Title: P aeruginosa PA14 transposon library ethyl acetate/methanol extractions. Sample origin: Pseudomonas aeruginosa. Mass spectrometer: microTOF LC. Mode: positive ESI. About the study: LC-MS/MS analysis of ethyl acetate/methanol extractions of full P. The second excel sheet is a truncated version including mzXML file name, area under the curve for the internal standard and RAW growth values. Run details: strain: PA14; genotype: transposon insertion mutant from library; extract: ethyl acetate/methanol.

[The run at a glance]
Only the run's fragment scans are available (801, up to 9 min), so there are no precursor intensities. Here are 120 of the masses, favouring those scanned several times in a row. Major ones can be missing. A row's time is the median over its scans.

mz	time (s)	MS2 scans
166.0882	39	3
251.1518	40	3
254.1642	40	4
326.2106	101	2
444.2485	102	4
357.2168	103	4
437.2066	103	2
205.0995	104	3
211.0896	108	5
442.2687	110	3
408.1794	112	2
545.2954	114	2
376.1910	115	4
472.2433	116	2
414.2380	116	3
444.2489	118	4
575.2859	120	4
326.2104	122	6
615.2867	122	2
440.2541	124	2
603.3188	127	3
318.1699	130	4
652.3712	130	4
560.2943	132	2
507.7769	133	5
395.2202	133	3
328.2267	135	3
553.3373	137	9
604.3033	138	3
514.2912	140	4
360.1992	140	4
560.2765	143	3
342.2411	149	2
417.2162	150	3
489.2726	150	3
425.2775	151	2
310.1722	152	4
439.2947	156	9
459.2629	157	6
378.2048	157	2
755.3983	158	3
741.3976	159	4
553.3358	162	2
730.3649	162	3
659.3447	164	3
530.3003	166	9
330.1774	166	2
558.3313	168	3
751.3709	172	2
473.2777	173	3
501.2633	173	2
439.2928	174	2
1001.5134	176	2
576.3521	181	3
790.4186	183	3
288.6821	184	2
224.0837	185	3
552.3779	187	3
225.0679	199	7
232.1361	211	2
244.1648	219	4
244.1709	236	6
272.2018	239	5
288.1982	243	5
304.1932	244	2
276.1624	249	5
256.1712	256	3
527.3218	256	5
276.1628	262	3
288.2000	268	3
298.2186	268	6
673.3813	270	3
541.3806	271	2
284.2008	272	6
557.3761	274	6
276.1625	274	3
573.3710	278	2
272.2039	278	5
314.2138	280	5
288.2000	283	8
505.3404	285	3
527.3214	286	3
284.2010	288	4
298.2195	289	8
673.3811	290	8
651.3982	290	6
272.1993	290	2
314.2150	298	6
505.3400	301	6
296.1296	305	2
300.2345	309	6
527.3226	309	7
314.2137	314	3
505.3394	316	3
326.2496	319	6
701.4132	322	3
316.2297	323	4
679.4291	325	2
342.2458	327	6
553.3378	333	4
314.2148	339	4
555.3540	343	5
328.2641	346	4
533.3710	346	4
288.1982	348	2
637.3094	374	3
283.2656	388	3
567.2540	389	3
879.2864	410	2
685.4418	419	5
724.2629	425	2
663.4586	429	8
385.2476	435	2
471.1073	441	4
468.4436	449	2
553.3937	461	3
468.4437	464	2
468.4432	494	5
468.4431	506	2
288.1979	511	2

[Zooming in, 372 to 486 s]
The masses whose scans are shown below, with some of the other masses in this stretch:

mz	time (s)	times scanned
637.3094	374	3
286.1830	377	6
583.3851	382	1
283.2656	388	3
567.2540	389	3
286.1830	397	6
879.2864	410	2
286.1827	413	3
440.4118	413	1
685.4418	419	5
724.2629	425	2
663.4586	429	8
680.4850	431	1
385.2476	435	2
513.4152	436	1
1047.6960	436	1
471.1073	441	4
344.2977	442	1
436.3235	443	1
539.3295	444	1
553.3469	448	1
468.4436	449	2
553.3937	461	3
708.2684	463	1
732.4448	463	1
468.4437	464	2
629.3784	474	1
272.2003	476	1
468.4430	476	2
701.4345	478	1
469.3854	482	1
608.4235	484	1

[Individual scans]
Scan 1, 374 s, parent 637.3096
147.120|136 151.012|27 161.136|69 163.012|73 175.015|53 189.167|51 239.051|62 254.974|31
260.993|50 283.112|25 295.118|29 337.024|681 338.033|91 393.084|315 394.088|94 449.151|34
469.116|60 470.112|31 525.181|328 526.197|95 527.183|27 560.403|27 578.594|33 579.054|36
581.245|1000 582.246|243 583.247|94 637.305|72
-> Tentative composition C23H46N6NaO13+. This scan alone may not settle the call. (p = 0.79).
Peaks:
  469.116 C11H22N6NaO13+
  525.181 C15H30N6NaO13+
  581.245 C19H38N6NaO13+
  637.305 precursor

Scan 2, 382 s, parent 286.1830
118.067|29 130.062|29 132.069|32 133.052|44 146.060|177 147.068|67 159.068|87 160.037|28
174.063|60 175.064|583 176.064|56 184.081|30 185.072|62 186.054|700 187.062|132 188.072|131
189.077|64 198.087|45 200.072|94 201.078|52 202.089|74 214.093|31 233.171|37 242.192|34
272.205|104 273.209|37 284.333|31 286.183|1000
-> C18H24NO2+; most likely C18H23NO2 as [M+H]+. No structure assigned. (p = 0.74). Likely class: Quinolines and derivatives.
Peaks:
  146.060 C9H8NO+
  186.054 C11H8NO2+
  188.072 C11H10NO2+
  200.072 C12H10NO2+
  242.192 C17H24N+
  286.183 precursor
Possible structures for C18H23NO2 [M+H]+ (probability):
  1-hydroxy-2-(non-1-en-1-yl)quinolin-4-one, CCCCCCCC=Cc1cc(=O)c2ccccc2n1O, p=43%
  1-hydroxy-2-[(E)-non-2-enyl]quinolin-4-one, CCCCCCC=CCc1cc(=O)c2ccccc2n1O, p=5%
  not listed, p=52%

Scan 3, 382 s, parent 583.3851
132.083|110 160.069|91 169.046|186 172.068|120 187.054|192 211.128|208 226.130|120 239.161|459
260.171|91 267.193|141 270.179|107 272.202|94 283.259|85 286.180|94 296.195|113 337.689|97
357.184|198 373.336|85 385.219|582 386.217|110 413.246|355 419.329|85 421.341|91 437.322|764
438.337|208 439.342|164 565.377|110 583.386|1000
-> C30H56NaO9+; most likely C30H56O9 as [M+Na]+. No structure assigned. (p = 0.90). Likely class: Fatty Acyls. This scan alone may not settle the call.
Peaks:
  169.046 C6H10NaO4+
  211.128 C10H20NaO3+
  239.161 C12H24NaO3+
  357.184 C16H30NaO7+
  413.246 C20H38NaO7+
  437.322 C24H46NaO5+
  565.377 C30H54NaO8+
  583.386 precursor
Possible structures for C30H56O9 [M+Na]+ (probability):
  CCCCCCCCCC(CC(=O)O)OC(=O)CC(CCCCCCCCC)OC1OC(C)C(O)C(O)C1O, p=45%
  not listed, p=55%

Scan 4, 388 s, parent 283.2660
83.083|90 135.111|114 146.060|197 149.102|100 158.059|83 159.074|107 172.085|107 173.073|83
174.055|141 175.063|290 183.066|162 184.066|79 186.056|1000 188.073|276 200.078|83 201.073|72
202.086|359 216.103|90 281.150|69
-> Tentative composition C18H35O2+. This scan alone may not settle the call. Much of the strong signal is not assigned to this ion.

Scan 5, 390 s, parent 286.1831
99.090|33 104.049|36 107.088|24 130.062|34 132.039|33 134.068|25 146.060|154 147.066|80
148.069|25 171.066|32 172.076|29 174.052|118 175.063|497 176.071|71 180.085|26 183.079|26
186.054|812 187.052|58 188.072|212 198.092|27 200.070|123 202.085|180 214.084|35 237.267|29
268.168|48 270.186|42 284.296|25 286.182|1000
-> Probably not a sample metabolite as such: calcium adduct ion, CaC15H29NNa+. (p = 0.79)

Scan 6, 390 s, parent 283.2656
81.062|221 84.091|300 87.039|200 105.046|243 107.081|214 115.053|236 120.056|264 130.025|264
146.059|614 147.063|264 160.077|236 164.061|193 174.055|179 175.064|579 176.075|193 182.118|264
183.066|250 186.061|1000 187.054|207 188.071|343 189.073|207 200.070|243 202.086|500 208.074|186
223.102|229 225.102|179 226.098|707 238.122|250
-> Tentative composition C18H35O2+. This scan alone may not settle the call. Much of the strong signal is not assigned to this ion.

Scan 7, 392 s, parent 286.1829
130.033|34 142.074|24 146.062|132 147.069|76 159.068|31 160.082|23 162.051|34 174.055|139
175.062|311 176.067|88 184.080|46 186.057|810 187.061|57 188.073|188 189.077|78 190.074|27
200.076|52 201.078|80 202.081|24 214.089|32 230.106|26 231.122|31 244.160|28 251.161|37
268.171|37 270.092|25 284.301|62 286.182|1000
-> Probably not a sample metabolite as such: calcium adduct ion, CaC17H28N+. (p = 0.81)

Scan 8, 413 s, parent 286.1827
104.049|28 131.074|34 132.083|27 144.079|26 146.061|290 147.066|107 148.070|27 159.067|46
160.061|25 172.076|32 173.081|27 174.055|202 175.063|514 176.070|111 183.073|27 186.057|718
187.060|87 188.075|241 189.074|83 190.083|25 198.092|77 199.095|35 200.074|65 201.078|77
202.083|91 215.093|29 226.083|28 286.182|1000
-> C18H24NO2+; most likely C18H23NO2 as [M+H]+. No structure assigned. (p = 0.94). Likely class: Quinolines and derivatives.
Peaks:
  146.061 C9H8NO+
  172.076 C11H10NO+
  174.055 C10H8NO2+
  176.070 C10H10NO2+
  198.092 C13H12NO+
  286.182 precursor

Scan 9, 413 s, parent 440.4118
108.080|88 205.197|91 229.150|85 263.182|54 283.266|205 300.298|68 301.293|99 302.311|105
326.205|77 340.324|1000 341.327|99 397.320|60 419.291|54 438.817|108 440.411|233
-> C27H54NO3+; most likely C27H53NO3 as [M+H]+. No structure assigned. This scan alone may not settle the call. (p = 0.81).
Peaks:
  108.080 C7H10N+
  205.197 C15H25+
  283.266 C18H35O2+
  340.324 C21H42NO2+
  440.411 precursor
Possible structures for C27H53NO3 [M+H]+ (probability):
  CCCCCCCCCCCCCCCC(=O)OCCN1C(C)(C)CC(O)CC1(C)C (in silico), p=18%
  not listed, p=82%

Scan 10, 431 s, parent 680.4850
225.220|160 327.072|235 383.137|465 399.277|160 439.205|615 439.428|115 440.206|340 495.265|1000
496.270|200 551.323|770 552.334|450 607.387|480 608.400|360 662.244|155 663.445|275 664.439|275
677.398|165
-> [M+NH4]+ of C42H63O4P, probably Tris(2,4-di-tert-butylphenyl)phosphate, CC(C)(C)c1ccc(OP(=O)(Oc2ccc(C(C)(C)C)cc2C(C)(C)C)Oc2ccc(C(C)(C)C)cc2C(C)(C)C)c(C(C)(C)C)c1. (p = 0.83). Likely class: Organic phosphoric acids and derivatives.
Peaks:
  225.220 C15H29O+
  383.137 C22H24O4P+
  439.205 C26H32O4P+
  439.428 C32H55+
  495.265 C30H40O4P+
  551.323 C34H48O4P+
  607.387 C38H56O4P+
Possible structures for C42H63O4P [M+NH4]+ (probability):
  Tris(2,4-di-tert-butylphenyl)phosphate, CC(C)(C)c1ccc(OP(=O)(Oc2ccc(C(C)(C)C)cc2C(C)(C)C)Oc2ccc(C(C)(C)C)cc2C(C)(C)C)c(C(C)(C)C)c1, p=83%
  not listed, p=17%

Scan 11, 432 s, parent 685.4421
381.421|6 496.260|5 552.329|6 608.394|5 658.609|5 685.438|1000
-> Tentative composition C42H63NaO4P+. Another ion of the same compound would help confirm this.

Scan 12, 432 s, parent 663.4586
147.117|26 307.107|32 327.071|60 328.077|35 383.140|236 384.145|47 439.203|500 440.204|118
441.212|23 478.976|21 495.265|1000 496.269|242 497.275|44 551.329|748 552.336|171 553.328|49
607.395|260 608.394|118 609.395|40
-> Appears at about the same time as scan 10, and the two masses fit one molecule, C42H63O4P, as [M+NH4]+ there and [M+H]+ here. [M+H]+ of C42H63O4P, probably Tris(2,4-di-tert-butylphenyl)phosphate, CC(C)(C)c1ccc(OP(=O)(Oc2ccc(C(C)(C)C)cc2C(C)(C)C)Oc2ccc(C(C)(C)C)cc2C(C)(C)C)c(C(C)(C)C)c1. (p = 0.84). Likely class: Organic phosphoric acids and derivatives.
Peaks:
  383.140 C22H24O4P+
  439.203 C26H32O4P+
  495.265 C30H40O4P+
  551.329 C34H48O4P+
  607.395 C38H56O4P+
Possible structures for C42H63O4P [M+H]+ (probability):
  Tris(2,4-di-tert-butylphenyl)phosphate, CC(C)(C)c1ccc(OP(=O)(Oc2ccc(C(C)(C)C)cc2C(C)(C)C)Oc2ccc(C(C)(C)C)cc2C(C)(C)C)c(C(C)(C)C)c1, p=84%
  not listed, p=16%

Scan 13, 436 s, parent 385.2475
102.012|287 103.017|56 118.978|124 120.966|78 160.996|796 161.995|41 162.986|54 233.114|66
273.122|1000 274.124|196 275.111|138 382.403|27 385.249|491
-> C19H37N4S2+; most likely C19H36N4S2 as [M+H]+. No structure assigned. (p = 0.82).
Peaks:
  233.114 C10H21N2S2+
  273.122 C11H21N4S2+
  385.249 precursor
Possible structures for C19H36N4S2 [M+H]+ (probability):
  4,6-bis(octylsulfanyl)-1,3,5-triazin-2-amine, CCCCCCCCSc1nc(N)nc(SCCCCCCCC)n1, p=23%
  6-(dioctylamino)-1H-1,3,5-triazine-2,4-dithione, CCCCCCCCN(CCCCCCCC)c1nc(=S)[nH]c(=S)[nH]1, p=9%
  CCCCC(CC)CSc1nc(N)nc(SCC(CC)CCCC)n1 (in silico), p=7%
  6-[bis(2-ethylhexyl)amino]-1H-1,3,5-triazine-2,4-dithione, CCCCC(CC)CN(CC(CC)CCCC)c1nc(=S)[nH]c(=S)[nH]1, p=3%
  not listed, p=58%

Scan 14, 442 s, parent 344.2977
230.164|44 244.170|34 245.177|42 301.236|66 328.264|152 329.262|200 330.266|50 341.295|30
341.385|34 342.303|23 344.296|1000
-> Tentative composition C23H38NO+.

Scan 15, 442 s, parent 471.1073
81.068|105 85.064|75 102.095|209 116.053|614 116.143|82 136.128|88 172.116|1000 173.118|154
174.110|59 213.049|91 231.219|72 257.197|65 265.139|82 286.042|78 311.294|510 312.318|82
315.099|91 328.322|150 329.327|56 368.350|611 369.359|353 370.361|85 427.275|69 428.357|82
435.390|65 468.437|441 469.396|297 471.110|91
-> Tentative composition C26H16N4NaO4+. Another ion of the same compound would help confirm this. Much of the strong signal is not assigned to this ion.

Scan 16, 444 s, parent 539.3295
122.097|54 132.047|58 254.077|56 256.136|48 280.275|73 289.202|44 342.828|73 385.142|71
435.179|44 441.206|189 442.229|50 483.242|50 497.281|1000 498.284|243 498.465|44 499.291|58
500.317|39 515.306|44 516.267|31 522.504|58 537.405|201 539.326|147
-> Tentative composition C31H49NaO4P+. Another ion of the same compound would help confirm this. (p = 0.51).
Peaks:
  497.281 C28H43NaO4P+
  539.326 precursor

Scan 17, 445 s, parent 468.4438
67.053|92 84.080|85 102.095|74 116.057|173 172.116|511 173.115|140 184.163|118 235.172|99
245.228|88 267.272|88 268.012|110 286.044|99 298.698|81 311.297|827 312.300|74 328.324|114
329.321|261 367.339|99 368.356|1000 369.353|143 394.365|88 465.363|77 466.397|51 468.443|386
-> Tentatively CCCCCCCCCCCCCCCCCC(=O)OCCN1C(C)(C)CC(O)CC1(C)C or a related isomer (C29H57NO3, [M+H]+). This scan alone may not settle the call. (p = 0.56).
Peaks:
  67.053 C5H7+
  84.080 C5H10N+
  235.172 C15H23O2+
  245.228 C18H29+
  311.297 C20H39O2+
  328.324 C20H42NO2+
  368.356 C23H46NO2+
  369.353 C27H45+
  394.365 C25H48NO2+
  468.443 precursor

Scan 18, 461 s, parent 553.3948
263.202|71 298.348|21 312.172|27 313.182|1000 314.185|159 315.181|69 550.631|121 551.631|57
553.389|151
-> Likely CCCCCCCCCCCCOC(=O)CCSCCC(=O)OCCCCCCC(O)CCCCC or a close isomer (C30H58O5S, [M+Na]+). (p = 0.76) Likely class: Carboxylic acids and derivatives. Another ion of the same compound would help confirm this.

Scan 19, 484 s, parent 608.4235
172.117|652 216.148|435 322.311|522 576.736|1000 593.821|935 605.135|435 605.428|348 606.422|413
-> Tentative composition C36H60NNaO3P+. Another ion of the same compound would help confirm this.

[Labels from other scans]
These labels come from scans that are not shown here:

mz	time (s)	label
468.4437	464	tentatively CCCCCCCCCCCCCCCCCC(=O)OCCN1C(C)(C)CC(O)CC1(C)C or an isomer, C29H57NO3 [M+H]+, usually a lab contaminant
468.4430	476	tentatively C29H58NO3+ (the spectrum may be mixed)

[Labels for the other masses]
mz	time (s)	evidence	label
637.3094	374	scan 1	tentatively C23H46N6NaO13+
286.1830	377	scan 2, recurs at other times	probably C18H23NO2 [M+H]+ (perhaps background, or a peak's tail)
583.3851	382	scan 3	probably C30H56O9 [M+Na]+
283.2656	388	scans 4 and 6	tentatively C18H35O2+ (the spectrum may be mixed)
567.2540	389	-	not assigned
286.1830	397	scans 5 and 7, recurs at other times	probably a calcium adduct ion (perhaps background, or a peak's tail)
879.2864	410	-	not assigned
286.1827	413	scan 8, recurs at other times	probably C18H23NO2 [M+H]+ (perhaps background, or a peak's tail)
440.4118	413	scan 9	probably C27H53NO3 [M+H]+
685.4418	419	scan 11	tentatively C42H63NaO4P+
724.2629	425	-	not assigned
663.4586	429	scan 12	likely Tris(2,4-di-tert-butylphenyl)phosphate, C42H63O4P [M+H]+, usually a lab contaminant
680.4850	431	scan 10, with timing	probably [M+NH4]+ of the molecule that gives 663.4586 (likely Tris(2,4-di-tert-butylphenyl)phosphate), usually a lab contaminant
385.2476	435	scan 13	probably C19H36N4S2 [M+H]+
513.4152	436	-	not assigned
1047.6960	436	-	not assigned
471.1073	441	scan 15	tentatively C26H16N4NaO4+ (the spectrum may be mixed)
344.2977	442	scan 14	tentatively C23H38NO+
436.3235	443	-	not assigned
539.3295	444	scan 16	tentatively C31H49NaO4P+
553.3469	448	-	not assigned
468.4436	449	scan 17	tentatively CCCCCCCCCCCCCCCCCC(=O)OCCN1C(C)(C)CC(O)CC1(C)C or an isomer, C29H57NO3 [M+H]+, usually a lab contaminant
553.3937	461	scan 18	likely CCCCCCCCCCCCOC(=O)CCSCCC(=O)OCCCCCCC(O)CCCCC or an isomer, C30H58O5S [M+Na]+, usually a lab contaminant
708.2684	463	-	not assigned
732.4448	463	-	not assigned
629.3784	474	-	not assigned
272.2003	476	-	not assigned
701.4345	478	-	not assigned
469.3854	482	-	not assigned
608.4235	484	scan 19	tentatively C36H60NNaO3P+

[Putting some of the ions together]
- At 429 s, 2 masses probably come from one molecule, likely Tris(2,4-di-tert-butylphenyl)phosphate (C42H63O4P), usually a lab contaminant: 663.4586 [M+H]+ and 680.4850 [M+NH4]+.